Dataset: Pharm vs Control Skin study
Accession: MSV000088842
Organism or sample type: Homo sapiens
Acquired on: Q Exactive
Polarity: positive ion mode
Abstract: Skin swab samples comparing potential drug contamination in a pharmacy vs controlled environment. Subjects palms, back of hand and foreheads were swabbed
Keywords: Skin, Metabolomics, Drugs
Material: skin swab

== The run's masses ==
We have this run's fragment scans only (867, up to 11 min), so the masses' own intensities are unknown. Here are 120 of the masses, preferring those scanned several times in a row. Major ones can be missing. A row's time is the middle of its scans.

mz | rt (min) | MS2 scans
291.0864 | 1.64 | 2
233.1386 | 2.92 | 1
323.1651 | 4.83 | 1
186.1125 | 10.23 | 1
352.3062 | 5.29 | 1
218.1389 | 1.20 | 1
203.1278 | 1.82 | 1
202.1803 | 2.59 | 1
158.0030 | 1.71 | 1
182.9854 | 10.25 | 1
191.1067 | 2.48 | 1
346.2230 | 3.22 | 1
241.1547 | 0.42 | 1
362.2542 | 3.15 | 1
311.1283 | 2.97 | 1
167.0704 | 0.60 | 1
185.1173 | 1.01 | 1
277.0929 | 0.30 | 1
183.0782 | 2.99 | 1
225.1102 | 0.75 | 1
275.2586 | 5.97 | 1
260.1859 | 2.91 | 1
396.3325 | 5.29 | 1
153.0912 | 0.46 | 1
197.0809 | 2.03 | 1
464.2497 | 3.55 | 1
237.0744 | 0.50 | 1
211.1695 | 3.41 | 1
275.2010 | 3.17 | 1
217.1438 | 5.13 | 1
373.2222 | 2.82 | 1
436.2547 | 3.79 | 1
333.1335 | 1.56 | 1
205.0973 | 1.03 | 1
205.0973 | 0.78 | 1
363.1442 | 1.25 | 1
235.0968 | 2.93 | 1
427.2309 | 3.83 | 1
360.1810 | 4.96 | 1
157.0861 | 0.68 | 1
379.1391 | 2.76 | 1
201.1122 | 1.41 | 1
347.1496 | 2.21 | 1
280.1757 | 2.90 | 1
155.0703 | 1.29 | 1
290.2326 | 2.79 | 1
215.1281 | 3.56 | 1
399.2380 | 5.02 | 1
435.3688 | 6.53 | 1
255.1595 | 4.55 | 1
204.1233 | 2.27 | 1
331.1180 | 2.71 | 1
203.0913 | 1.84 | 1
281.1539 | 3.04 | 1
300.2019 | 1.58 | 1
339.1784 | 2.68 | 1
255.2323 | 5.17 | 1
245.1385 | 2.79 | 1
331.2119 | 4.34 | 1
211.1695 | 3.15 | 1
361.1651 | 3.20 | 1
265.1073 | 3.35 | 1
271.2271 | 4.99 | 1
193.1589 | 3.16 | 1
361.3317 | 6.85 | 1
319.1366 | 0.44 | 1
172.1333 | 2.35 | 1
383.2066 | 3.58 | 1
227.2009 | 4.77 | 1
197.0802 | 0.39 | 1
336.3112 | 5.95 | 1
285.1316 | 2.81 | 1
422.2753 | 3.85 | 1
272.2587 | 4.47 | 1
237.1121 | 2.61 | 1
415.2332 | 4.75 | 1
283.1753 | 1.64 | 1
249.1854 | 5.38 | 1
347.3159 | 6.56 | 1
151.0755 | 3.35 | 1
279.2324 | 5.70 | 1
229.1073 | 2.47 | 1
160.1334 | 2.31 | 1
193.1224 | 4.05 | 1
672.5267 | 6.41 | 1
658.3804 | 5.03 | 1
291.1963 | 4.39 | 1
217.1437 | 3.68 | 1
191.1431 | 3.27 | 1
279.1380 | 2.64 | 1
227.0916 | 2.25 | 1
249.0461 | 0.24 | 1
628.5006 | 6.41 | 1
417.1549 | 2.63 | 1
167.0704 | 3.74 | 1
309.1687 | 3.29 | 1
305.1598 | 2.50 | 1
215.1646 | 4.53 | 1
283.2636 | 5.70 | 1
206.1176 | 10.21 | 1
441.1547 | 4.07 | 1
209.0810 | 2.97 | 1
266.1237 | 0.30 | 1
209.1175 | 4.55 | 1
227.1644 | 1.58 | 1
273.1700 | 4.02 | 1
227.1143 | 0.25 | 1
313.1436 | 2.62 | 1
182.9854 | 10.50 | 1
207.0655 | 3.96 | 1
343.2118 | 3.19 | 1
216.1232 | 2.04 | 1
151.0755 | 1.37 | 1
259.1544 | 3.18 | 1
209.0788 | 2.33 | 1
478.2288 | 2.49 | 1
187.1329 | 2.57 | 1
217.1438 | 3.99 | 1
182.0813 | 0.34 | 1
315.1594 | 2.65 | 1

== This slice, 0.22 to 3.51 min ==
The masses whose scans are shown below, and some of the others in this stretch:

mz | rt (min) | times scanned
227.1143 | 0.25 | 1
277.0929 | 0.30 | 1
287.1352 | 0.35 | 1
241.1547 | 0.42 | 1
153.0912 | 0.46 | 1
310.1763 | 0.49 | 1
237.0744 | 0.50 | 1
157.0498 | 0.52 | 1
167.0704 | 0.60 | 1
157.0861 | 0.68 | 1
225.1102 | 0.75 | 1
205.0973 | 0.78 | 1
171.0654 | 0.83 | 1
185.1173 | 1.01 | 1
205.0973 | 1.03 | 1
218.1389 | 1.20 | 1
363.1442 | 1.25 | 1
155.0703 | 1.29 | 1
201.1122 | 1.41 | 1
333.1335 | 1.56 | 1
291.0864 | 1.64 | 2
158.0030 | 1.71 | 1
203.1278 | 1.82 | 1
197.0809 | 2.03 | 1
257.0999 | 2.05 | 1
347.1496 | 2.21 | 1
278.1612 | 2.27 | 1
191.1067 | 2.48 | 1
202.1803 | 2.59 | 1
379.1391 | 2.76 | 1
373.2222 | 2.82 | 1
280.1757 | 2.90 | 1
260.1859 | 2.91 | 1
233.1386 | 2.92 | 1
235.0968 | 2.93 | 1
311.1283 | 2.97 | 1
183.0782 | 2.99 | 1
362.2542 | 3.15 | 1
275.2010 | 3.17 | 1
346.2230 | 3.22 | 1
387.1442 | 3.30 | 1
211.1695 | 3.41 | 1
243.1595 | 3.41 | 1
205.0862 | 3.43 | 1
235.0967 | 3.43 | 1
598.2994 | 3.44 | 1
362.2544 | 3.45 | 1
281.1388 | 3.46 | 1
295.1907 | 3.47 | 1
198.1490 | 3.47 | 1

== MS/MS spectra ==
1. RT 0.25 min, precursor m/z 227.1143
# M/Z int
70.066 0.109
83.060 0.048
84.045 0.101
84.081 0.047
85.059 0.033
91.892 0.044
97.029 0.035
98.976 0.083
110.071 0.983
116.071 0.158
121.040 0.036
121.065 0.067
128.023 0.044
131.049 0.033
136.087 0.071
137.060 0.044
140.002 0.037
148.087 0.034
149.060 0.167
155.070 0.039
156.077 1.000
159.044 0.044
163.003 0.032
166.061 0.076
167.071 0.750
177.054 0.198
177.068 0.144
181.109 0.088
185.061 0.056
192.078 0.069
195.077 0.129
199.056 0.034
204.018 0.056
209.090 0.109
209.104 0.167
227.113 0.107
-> Tentatively Alanylhistidine, CC(N)C(=O)NC(Cc1cnc[nH]1)C(=O)O or a related isomer (C9H14N4O3, [M+H]+). Confidence 0.70. Class: Carboxylic acids and derivatives.
Peak formulas, by exact mass:
m/z 70.066 C4H8N+ (loss of C5H7N3O3)
m/z 83.060 C4H7N2+ (loss of C5H8N2O3)
m/z 84.045 C4H6NO+ (loss of C5H9N3O2)
m/z 84.081 C5H10N+ (loss of C4H5N3O3)
m/z 110.071 C5H8N3+ (loss of C4H7NO3)
m/z 116.071 C5H10NO2+ (loss of C4H5N3O)
m/z 136.087 C7H10N3+ (loss of C2H5NO3)
m/z 156.077 C6H10N3O2+ (loss of C3H5NO)
m/z 166.061 C7H8N3O2+ (loss of C2H7NO)
m/z 177.054 C8H7N3O2+•
m/z 181.109 C8H13N4O+ (loss of CH2O2)
m/z 192.078 C9H10N3O2+ (loss of H2O + NH3)
m/z 209.104 C9H13N4O2+ (loss of H2O)
m/z 227.113 precursor

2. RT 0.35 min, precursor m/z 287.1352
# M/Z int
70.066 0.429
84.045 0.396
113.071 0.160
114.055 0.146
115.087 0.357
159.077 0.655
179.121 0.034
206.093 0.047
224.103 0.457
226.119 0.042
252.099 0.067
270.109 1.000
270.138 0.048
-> Likely formula C11H18N4O5 ([M+H]+, ion C11H19N4O5+). Confidence 0.94.
Ranked candidates for C11H18N4O5 [M+H]+:
NC(=O)NCCCC(NC(=O)C1CCC(=O)N1)C(=O)O (in silico): 0.17
none of these: 0.83
Peak formulas, by exact mass:
m/z 70.066 C4H8N+
m/z 84.045 C4H6NO+
m/z 113.071 C5H9N2O+ (loss of C6H10N2O4)
m/z 114.055 C5H8NO2+ (loss of C6H11N3O3)
m/z 115.087 C5H11N2O+ (loss of C6H8N2O4)
m/z 159.077 C6H11N2O3+ (loss of C5H8N2O2)
m/z 206.093 C10H12N3O2+
m/z 224.103 C10H14N3O3+ (loss of CH5NO2)
m/z 226.119 C10H16N3O3+ (loss of CH3NO2)
m/z 270.109 C11H16N3O5+ (loss of NH3)

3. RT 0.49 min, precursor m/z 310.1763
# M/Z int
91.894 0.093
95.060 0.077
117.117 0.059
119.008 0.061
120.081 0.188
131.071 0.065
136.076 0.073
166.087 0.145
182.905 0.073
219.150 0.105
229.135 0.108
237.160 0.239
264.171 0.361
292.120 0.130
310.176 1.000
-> Likely formula C15H23N3O4 ([M+H]+, ion C15H24N3O4+). Confidence 0.83.
Peak formulas, by exact mass:
m/z 95.060 C5H7N2+
m/z 119.008 C2H3N2O4+ (loss of C13H21N)
m/z 120.081 C8H10N+ (loss of C7H14N2O4)
m/z 131.071 C6H11O3+ (loss of C9H13N3O)
m/z 136.076 C8H10NO+ (loss of C7H14N2O3)
m/z 166.087 C9H12NO2+ (loss of C6H12N2O2)
m/z 219.150 C13H19N2O+ (loss of C2H5NO3)
m/z 229.135 C14H17N2O+
m/z 237.160 C13H21N2O2+ (loss of C2H3NO2)
m/z 264.171 C14H22N3O2+ (loss of CH2O2)
m/z 310.176 precursor

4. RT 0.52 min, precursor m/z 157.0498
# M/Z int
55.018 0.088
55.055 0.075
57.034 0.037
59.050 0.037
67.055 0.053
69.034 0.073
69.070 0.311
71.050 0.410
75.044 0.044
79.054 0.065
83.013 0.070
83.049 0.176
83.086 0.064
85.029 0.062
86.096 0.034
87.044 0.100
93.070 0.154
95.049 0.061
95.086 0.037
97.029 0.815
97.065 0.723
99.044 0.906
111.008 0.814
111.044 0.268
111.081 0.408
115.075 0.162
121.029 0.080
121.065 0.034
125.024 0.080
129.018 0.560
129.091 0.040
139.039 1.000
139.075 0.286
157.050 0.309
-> Ion formula C7H9O4+; adduct and structure open. Confidence 1.00.
Peak formulas, by exact mass:
m/z 55.018 C3H3O+ (loss of C4H6O3)
m/z 55.055 C4H7+ (loss of C3H2O4)
m/z 67.055 C5H7+ (loss of C2H2O4)
m/z 69.034 C4H5O+ (loss of C3H4O3)
m/z 69.070 C5H9+ (loss of C2O4)
m/z 71.050 C4H7O+ (loss of C3H2O3)
m/z 75.044 C3H7O2+ (loss of C4H2O2)
m/z 79.054 C6H7+ (loss of CH2O4)
m/z 83.013 C4H3O2+ (loss of C3H6O2)
m/z 83.049 C5H7O+ (loss of C2H2O3)
m/z 85.029 C4H5O2+ (loss of C3H4O2)
m/z 87.044 C4H7O2+ (loss of C3H2O2)
m/z 95.049 C6H7O+ (loss of CH2O3)
m/z 97.029 C5H5O2+ (loss of C2H4O2)
m/z 99.044 C5H7O2+ (loss of C2H2O2)
m/z 111.008 C5H3O3+ (loss of C2H6O)
m/z 111.044 C6H7O2+ (loss of CH2O2)
m/z 121.029 C7H5O2+ (loss of 2 H2O)
m/z 125.024 C6H5O3+ (loss of CH4O)
m/z 129.018 C5H5O4+ (loss of C2H4)
m/z 139.039 C7H7O3+ (loss of H2O)
m/z 157.050 precursor

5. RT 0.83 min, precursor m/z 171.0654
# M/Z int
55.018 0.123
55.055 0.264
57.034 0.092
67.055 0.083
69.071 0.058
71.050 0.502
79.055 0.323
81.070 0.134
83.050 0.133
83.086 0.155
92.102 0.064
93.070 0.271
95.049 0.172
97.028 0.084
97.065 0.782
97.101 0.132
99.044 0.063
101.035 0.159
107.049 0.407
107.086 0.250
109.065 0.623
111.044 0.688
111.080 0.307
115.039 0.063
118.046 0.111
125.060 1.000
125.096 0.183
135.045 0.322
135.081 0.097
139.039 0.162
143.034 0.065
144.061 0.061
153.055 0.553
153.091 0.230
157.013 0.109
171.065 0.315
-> Likely formula C8H10O4 ([M+H]+, ion C8H11O4+). Confidence 0.77.
Ranked candidates for C8H10O4 [M+H]+:
3,4-dihydroxyphenylglycol, OCC(O)c1ccc(O)c(O)c1: 0.07
1,6-dihydroxy-2-methylcyclohexa-2,4-dienecarboxylic acid, CC1=CC=CC(O)C1(O)C(=O)O: 0.03
none of these: 0.90
Peak formulas, by exact mass:
m/z 55.018 C3H3O+ (loss of C5H8O3)
m/z 55.055 C4H7+ (loss of C4H4O4)
m/z 57.034 C3H5O+ (loss of C5H6O3)
m/z 67.055 C5H7+ (loss of C3H4O4)
m/z 69.071 C5H9+ (loss of C3H2O4)
m/z 71.050 C4H7O+ (loss of C4H4O3)
m/z 79.055 C6H7+ (loss of C2H4O4)
m/z 81.070 C6H9+ (loss of C2H2O4)
m/z 83.050 C5H7O+ (loss of C3H4O3)
m/z 83.086 C6H11+ (loss of C2O4)
m/z 93.070 C7H9+ (loss of CH2O4)
m/z 95.049 C6H7O+ (loss of C2H4O3)
m/z 97.028 C5H5O2+ (loss of C3H6O2)
m/z 97.065 C6H9O+ (loss of C2H2O3)
m/z 99.044 C5H7O2+ (loss of C3H4O2)
m/z 107.049 C7H7O+ (loss of CH2O2 + H2O)
m/z 109.065 C7H9O+ (loss of CH2O3)
m/z 111.044 C6H7O2+ (loss of C2H4O2)
m/z 115.039 C5H7O3+ (loss of C3H4O)
m/z 125.060 C7H9O2+ (loss of CH2O2)
m/z 135.045 C8H7O2+ (loss of 2 H2O)
m/z 139.039 C7H7O3+ (loss of CH4O)
m/z 143.034 C6H7O4+ (loss of C2H4)
m/z 153.055 C8H9O3+ (loss of H2O)
m/z 171.065 precursor

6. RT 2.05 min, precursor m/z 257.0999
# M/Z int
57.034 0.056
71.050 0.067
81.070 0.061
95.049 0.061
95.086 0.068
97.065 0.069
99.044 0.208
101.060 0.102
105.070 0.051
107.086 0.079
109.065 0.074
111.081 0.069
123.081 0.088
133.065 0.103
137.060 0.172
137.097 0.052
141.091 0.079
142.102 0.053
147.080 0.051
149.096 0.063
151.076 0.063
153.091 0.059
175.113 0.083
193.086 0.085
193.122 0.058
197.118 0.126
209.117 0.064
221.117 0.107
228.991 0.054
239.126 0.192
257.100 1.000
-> Likely formula C10H18O6 ([M+Na]+, ion C10H18NaO6+). Confidence 0.93. Class: Hydroxy acids and derivatives. Another ion of the same compound would help confirm this.
Peak formulas, by exact mass:
m/z 57.034 C3H5O+
m/z 71.050 C4H7O+ (loss of C6H11NaO5)
m/z 81.070 C6H9+ (loss of C4H9NaO6)
m/z 95.049 C6H7O+
m/z 95.086 C7H11+ (loss of C3H7NaO6)
m/z 97.065 C6H9O+ (loss of C4H9NaO5)
m/z 99.044 C5H7O2+ (loss of C5H11NaO4)
m/z 101.060 C5H9O2+ (loss of C5H9NaO4)
m/z 105.070 C8H9+
m/z 107.086 C8H11+
m/z 109.065 C7H9O+
m/z 111.081 C7H11O+ (loss of C3H7NaO5)
m/z 133.065 C9H9O+
m/z 137.060 C8H9O2+
m/z 141.091 C8H13O2+ (loss of C2H5NaO4)
m/z 151.076 C9H11O2+
m/z 153.091 C9H13O2+
m/z 257.100 precursor

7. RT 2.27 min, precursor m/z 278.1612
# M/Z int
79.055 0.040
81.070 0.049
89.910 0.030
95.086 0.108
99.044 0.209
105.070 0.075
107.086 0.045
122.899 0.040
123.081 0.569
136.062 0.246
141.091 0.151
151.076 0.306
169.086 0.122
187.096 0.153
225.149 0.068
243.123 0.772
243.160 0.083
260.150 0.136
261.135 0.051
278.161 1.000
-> Ion formula C12H24NO6+; adduct and structure open. Confidence 0.98.
Peak formulas, by exact mass:
m/z 79.055 C6H7+
m/z 81.070 C6H9+ (loss of C6H15NO6)
m/z 95.086 C7H11+ (loss of C5H13NO6)
m/z 99.044 C5H7O2+ (loss of C7H17NO4)
m/z 105.070 C8H9+
m/z 107.086 C8H11+
m/z 141.091 C8H13O2+ (loss of C4H11NO4)
m/z 151.076 C9H11O2+
m/z 169.086 C9H13O3+
m/z 187.096 C9H15O4+ (loss of C3H9NO2)
m/z 243.123 C12H19O5+ (loss of H2O + NH3)
m/z 260.150 C12H22NO5+ (loss of H2O)
m/z 278.161 precursor

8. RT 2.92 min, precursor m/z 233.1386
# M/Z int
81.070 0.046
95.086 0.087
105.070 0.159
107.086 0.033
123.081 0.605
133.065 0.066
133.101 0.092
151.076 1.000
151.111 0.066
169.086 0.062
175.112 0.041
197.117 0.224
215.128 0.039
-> Likely formula C11H20O5 ([M+H]+, ion C11H21O5+). Confidence 0.97.
Peak formulas, by exact mass:
m/z 81.070 C6H9+ (loss of C5H12O5)
m/z 95.086 C7H11+ (loss of C4H10O5)
m/z 105.070 C8H9+
m/z 133.065 C9H9O+
m/z 133.101 C10H13+
m/z 151.076 C9H11O2+
m/z 151.111 C10H15O+
m/z 169.086 C9H13O3+
m/z 197.117 C11H17O3+ (loss of 2 H2O)

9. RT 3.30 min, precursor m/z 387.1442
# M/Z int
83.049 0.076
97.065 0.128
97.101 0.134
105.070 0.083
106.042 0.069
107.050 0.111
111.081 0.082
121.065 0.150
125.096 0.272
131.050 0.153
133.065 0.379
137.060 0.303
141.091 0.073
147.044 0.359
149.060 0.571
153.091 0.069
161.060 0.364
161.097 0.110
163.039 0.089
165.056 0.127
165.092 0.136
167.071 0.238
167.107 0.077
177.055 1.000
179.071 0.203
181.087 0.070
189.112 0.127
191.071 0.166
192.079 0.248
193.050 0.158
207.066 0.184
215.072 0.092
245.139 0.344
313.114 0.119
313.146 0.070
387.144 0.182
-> Ion formula C21H23O7+; adduct and structure open. Confidence 0.99.
Ranked candidates for C21H24O8 [M+H-H2O]+:
COc1cc(C=CC=O)ccc1OC(CO)C(O)c1cc(OC)c(O)c(OC)c1: 0.20
Nitidanin, COc1cc(C2Oc3cc(C=CCO)cc(OC)c3OC2CO)cc(OC)c1O: 0.15
C=CC(O)c1cc(OC)c2c(c1)OC(c1cc(OC)c(O)c(OC)c1)C(CO)O2: 0.04
none of these: 0.61
Peak formulas, by exact mass:
m/z 83.049 C5H7O+
m/z 97.065 C6H9O+
m/z 97.101 C7H13+
m/z 105.070 C8H9+
m/z 107.050 C7H7O+
m/z 111.081 C7H11O+
m/z 121.065 C8H9O+
m/z 125.096 C8H13O+
m/z 131.050 C9H7O+
m/z 133.065 C9H9O+
m/z 137.060 C8H9O2+
m/z 141.091 C8H13O2+
m/z 147.044 C9H7O2+
m/z 149.060 C9H9O2+
m/z 153.091 C9H13O2+
m/z 161.060 C10H9O2+
m/z 161.097 C11H13O+
m/z 163.039 C9H7O3+
m/z 165.056 C9H9O3+
m/z 165.092 C10H13O2+
m/z 167.071 C9H11O3+
m/z 167.107 C10H15O2+
m/z 177.055 C10H9O3+
m/z 179.071 C10H11O3+
m/z 181.087 C10H13O3+
m/z 189.112 C9H17O4+ (loss of C12H6O3)
m/z 191.071 C11H11O3+ (loss of C10H12O4)
m/z 192.079 C11H12O3+•
m/z 193.050 C10H9O4+ (loss of C11H14O3)
m/z 207.066 C11H11O4+ (loss of C10H12O3)
m/z 215.072 C13H11O3+ (loss of C8H12O4)
m/z 387.144 precursor

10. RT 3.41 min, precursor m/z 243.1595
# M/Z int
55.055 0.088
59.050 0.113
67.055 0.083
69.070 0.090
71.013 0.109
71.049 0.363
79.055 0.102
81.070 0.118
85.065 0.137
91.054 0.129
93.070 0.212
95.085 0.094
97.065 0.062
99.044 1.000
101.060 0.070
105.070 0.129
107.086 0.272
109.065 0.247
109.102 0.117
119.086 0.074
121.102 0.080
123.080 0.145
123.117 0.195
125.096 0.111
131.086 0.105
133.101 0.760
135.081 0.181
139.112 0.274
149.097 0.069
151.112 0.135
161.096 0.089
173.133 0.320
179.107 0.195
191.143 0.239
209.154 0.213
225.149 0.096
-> Likely formula C13H22O4 ([M+H]+, ion C13H23O4+). Confidence 0.89.
Peak formulas, by exact mass:
m/z 55.055 C4H7+ (loss of C9H16O4)
m/z 59.050 C3H7O+ (loss of C10H16O3)
m/z 67.055 C5H7+ (loss of C8H16O4)
m/z 69.070 C5H9+ (loss of C8H14O4)
m/z 71.013 C3H3O2+ (loss of C10H20O2)
m/z 71.049 C4H7O+ (loss of C9H16O3)
m/z 79.055 C6H7+ (loss of C7H16O4)
m/z 81.070 C6H9+ (loss of C7H14O4)
m/z 85.065 C5H9O+ (loss of C8H14O3)
m/z 91.054 C7H7+
m/z 93.070 C7H9+ (loss of C6H14O4)
m/z 95.085 C7H11+ (loss of C6H12O4)
m/z 97.065 C6H9O+ (loss of C7H14O3)
m/z 99.044 C5H7O2+ (loss of C8H16O2)
m/z 101.060 C5H9O2+ (loss of C8H14O2)
m/z 105.070 C8H9+
m/z 107.086 C8H11+ (loss of C5H12O4)
m/z 109.065 C7H9O+ (loss of C6H14O3)
m/z 109.102 C8H13+ (loss of C5H10O4)
m/z 119.086 C9H11+
m/z 121.102 C9H13+ (loss of C4H10O4)
m/z 123.117 C9H15+ (loss of C4H8O4)
m/z 125.096 C8H13O+ (loss of C5H10O3)
m/z 131.086 C10H11+
m/z 133.101 C10H13+
m/z 139.112 C9H15O+ (loss of C4H8O3)
m/z 149.097 C10H13O+
m/z 151.112 C10H15O+ (loss of C3H8O3)
m/z 161.096 C11H13O+
m/z 179.107 C11H15O2+
m/z 225.149 C13H21O3+ (loss of H2O)

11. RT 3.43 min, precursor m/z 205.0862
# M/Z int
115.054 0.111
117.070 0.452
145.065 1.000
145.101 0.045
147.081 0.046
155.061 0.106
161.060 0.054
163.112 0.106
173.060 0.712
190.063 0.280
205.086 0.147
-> Ion formula C12H13O3+; adduct and structure open. Confidence 1.00.
Peak formulas, by exact mass:
m/z 115.054 C9H7+ (loss of C3H6O3)
m/z 117.070 C9H9+ (loss of C3H4O3)
m/z 145.065 C10H9O+ (loss of C2H4O2)
m/z 147.081 C10H11O+ (loss of C2H2O2)
m/z 161.060 C10H9O2+ (loss of C2H4O)
m/z 173.060 C11H9O2+ (loss of CH4O)
m/z 190.063 C11H10O3+•
m/z 205.086 precursor

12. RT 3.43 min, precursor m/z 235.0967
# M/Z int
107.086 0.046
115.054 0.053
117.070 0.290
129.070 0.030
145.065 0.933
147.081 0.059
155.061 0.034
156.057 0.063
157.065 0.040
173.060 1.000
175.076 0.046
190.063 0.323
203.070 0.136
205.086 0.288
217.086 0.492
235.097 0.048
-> Likely formula C13H14O4 ([M+H]+, ion C13H15O4+). Confidence 0.75.
Peak formulas, by exact mass:
m/z 107.086 C8H11+ (loss of C5H4O4)
m/z 115.054 C9H7+ (loss of C4H8O4)
m/z 117.070 C9H9+ (loss of C4H6O4)
m/z 145.065 C10H9O+ (loss of C3H6O3)
m/z 147.081 C10H11O+ (loss of C3H4O3)
m/z 157.065 C11H9O+ (loss of C2H6O3)
m/z 173.060 C11H9O2+ (loss of C2H6O2)
m/z 175.076 C11H11O2+ (loss of C2H4O2)
m/z 190.063 C11H10O3+•
m/z 203.070 C12H11O3+ (loss of CH4O)
m/z 205.086 C12H13O3+ (loss of CH2O)
m/z 217.086 C13H13O3+ (loss of H2O)
m/z 235.097 precursor

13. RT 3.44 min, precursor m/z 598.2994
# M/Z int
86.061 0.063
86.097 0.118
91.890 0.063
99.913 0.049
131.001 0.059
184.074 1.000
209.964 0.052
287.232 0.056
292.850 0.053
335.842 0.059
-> Small ions: 86.097 C5H12N+, 86.061 C4H8NO+.

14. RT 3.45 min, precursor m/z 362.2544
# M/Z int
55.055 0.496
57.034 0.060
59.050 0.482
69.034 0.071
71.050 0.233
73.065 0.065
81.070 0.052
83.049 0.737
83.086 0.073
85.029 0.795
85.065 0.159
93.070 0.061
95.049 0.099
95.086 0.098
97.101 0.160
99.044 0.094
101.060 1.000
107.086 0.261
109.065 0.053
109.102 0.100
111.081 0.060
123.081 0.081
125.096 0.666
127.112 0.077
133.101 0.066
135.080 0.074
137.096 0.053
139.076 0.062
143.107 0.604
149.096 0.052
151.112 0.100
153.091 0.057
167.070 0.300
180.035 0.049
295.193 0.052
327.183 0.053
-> Likely formula C18H32O6 ([M+NH4]+, ion C18H36NO6+). Confidence 0.91.
Peak formulas, by exact mass:
m/z 55.055 C4H7+
m/z 57.034 C3H5O+
m/z 59.050 C3H7O+
m/z 69.034 C4H5O+
m/z 71.050 C4H7O+
m/z 73.065 C4H9O+
m/z 81.070 C6H9+
m/z 83.049 C5H7O+
m/z 83.086 C6H11+
m/z 85.029 C4H5O2+
m/z 85.065 C5H9O+
m/z 93.070 C7H9+
m/z 95.049 C6H7O+
m/z 95.086 C7H11+
m/z 97.101 C7H13+
m/z 99.044 C5H7O2+
m/z 101.060 C5H9O2+
m/z 107.086 C8H11+
m/z 109.065 C7H9O+
m/z 109.102 C8H13+
m/z 111.081 C7H11O+
m/z 125.096 C8H13O+
m/z 127.112 C8H15O+
m/z 133.101 C10H13+
m/z 135.080 C9H11O+
m/z 137.096 C9H13O+
m/z 139.076 C8H11O2+
m/z 143.107 C8H15O2+
m/z 149.096 C10H13O+
m/z 151.112 C10H15O+
m/z 153.091 C9H13O2+
m/z 167.070 C9H11O3+

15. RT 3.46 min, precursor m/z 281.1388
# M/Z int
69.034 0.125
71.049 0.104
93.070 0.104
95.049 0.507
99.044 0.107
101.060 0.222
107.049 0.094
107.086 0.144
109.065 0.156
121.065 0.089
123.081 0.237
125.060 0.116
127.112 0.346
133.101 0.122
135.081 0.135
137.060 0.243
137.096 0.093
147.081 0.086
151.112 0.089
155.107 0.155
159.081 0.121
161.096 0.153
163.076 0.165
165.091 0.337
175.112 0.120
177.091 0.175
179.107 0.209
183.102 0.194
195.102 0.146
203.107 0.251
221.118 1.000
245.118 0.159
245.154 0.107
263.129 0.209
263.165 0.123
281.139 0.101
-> Likely formula C15H20O5 ([M+H]+, ion C15H21O5+). Confidence 0.75.
Ranked candidates for C15H20O5 [M+H]+:
Phaseic acid, CC(C=CC1(O)C2(C)COC1(C)CC(=O)C2)=CC(=O)O: 0.31
none of these: 0.69
Peak formulas, by exact mass:
m/z 69.034 C4H5O+
m/z 71.049 C4H7O+
m/z 93.070 C7H9+ (loss of C8H12O5)
m/z 95.049 C6H7O+ (loss of C9H14O4)
m/z 99.044 C5H7O2+ (loss of C10H14O3)
m/z 101.060 C5H9O2+ (loss of C10H12O3)
m/z 107.049 C7H7O+ (loss of C8H14O4)
m/z 107.086 C8H11+ (loss of C7H10O5)
m/z 109.065 C7H9O+ (loss of C8H12O4)
m/z 121.065 C8H9O+ (loss of C7H12O4)
m/z 125.060 C7H9O2+ (loss of C8H12O3)
m/z 127.112 C8H15O+ (loss of C7H6O4)
m/z 133.101 C10H13+ (loss of C5H8O5)
m/z 135.081 C9H11O+ (loss of C6H10O4)
m/z 137.060 C8H9O2+ (loss of C7H12O3)
m/z 137.096 C9H13O+ (loss of C6H8O4)
m/z 147.081 C10H11O+ (loss of C5H10O4)
m/z 151.112 C10H15O+ (loss of C5H6O4)
m/z 155.107 C9H15O2+ (loss of C6H6O3)
m/z 159.081 C11H11O+ (loss of C4H10O4)
m/z 161.096 C11H13O+ (loss of C4H8O4)
m/z 163.076 C10H11O2+ (loss of C5H10O3)
m/z 165.091 C10H13O2+ (loss of C5H8O3)
m/z 175.112 C12H15O+ (loss of C3H6O4)
m/z 177.091 C11H13O2+ (loss of C4H8O3)
m/z 179.107 C11H15O2+ (loss of C4H6O3)
m/z 183.102 C10H15O3+ (loss of C5H6O2)
m/z 195.102 C11H15O3+ (loss of C4H6O2)
m/z 203.107 C13H15O2+ (loss of C2H6O3)
m/z 221.118 C13H17O3+ (loss of C2H4O2)
m/z 245.118 C15H17O3+ (loss of 2 H2O)
m/z 263.129 C15H19O4+ (loss of H2O)
m/z 281.139 precursor

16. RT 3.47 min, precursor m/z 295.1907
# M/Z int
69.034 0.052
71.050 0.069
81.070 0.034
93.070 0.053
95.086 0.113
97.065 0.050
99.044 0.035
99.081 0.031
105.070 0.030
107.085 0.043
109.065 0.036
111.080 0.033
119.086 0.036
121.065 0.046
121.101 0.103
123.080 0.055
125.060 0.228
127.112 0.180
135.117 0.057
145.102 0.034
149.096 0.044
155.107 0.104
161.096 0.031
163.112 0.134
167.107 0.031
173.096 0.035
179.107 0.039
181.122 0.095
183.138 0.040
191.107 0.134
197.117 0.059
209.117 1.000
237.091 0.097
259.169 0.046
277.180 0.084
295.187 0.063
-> Likely formula C17H26O4 ([M+H]+, ion C17H27O4+). Confidence 0.88.
Peak formulas, by exact mass:
m/z 69.034 C4H5O+
m/z 71.050 C4H7O+
m/z 93.070 C7H9+
m/z 95.086 C7H11+
m/z 97.065 C6H9O+ (loss of C11H18O3)
m/z 107.085 C8H11+ (loss of C9H16O4)
m/z 121.065 C8H9O+ (loss of C9H18O3)
m/z 121.101 C9H13+ (loss of C8H14O4)
m/z 125.060 C7H9O2+ (loss of C10H18O2)
m/z 127.112 C8H15O+ (loss of C9H12O3)
m/z 135.117 C10H15+ (loss of C7H12O4)
m/z 149.096 C10H13O+ (loss of C7H14O3)
m/z 155.107 C9H15O2+ (loss of C8H12O2)
m/z 163.112 C11H15O+ (loss of C6H12O3)
m/z 181.122 C11H17O2+ (loss of C6H10O2)
m/z 191.107 C12H15O2+ (loss of C5H12O2)
m/z 197.117 C11H17O3+ (loss of C6H10O)
m/z 209.117 C12H17O3+ (loss of C5H10O)
m/z 259.169 C17H23O2+ (loss of 2 H2O)
m/z 277.180 C17H25O3+ (loss of H2O)

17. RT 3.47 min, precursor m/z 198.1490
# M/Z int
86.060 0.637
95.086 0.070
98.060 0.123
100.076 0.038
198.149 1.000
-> Ion formula C11H20NO2+; adduct and structure open. Confidence 1.00. Class: Pyrrolidines.
Peak formulas, by exact mass:
m/z 86.060 C4H8NO+ (loss of C7H12O)
m/z 95.086 C7H11+ (loss of C4H9NO2)
m/z 98.060 C5H8NO+ (loss of C6H12O)
m/z 100.076 C5H10NO+ (loss of C6H10O)
m/z 198.149 precursor

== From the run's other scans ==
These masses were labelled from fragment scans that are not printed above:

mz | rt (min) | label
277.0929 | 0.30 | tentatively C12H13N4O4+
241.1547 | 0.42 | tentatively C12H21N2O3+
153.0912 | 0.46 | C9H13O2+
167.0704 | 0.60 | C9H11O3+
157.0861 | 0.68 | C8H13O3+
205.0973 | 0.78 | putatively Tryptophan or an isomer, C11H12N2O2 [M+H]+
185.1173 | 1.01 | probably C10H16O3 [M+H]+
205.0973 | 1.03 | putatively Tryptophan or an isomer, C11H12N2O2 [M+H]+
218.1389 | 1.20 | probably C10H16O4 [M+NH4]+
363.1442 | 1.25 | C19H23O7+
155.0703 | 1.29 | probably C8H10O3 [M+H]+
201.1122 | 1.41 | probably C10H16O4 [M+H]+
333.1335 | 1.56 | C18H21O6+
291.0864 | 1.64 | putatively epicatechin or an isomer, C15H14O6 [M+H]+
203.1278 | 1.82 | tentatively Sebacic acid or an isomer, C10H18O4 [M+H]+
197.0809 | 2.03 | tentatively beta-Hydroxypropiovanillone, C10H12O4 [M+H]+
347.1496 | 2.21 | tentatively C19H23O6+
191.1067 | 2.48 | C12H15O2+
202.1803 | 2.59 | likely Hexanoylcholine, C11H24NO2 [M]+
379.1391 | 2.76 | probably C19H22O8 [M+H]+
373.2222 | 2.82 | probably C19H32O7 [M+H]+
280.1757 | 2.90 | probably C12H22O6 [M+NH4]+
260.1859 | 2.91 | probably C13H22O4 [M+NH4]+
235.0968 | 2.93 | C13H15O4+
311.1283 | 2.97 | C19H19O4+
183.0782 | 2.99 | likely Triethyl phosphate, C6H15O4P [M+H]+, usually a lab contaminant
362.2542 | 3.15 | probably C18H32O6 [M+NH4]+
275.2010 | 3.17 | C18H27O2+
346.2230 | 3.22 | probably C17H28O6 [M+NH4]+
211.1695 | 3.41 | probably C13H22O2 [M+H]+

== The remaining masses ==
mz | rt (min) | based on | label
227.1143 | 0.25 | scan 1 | tentatively Alanylhistidine or an isomer, C9H14N4O3 [M+H]+
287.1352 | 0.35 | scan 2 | probably C11H18N4O5 [M+H]+
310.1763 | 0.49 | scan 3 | probably C15H23N3O4 [M+H]+
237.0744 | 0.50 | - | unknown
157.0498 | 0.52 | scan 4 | C7H9O4+
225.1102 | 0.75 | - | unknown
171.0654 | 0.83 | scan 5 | probably C8H10O4 [M+H]+
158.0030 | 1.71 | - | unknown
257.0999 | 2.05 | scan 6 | probably C10H18O6 [M+Na]+
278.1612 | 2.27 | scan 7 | C12H24NO6+
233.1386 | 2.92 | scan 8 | probably C11H20O5 [M+H]+
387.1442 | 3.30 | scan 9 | C21H23O7+
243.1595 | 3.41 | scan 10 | probably C13H22O4 [M+H]+
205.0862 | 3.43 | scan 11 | C12H13O3+
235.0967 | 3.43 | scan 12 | probably C13H14O4 [M+H]+
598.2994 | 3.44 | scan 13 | unknown
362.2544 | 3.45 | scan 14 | probably C18H32O6 [M+NH4]+
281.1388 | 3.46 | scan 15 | probably C15H20O5 [M+H]+
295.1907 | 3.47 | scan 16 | probably C17H26O4 [M+H]+
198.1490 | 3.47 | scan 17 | C11H20NO2+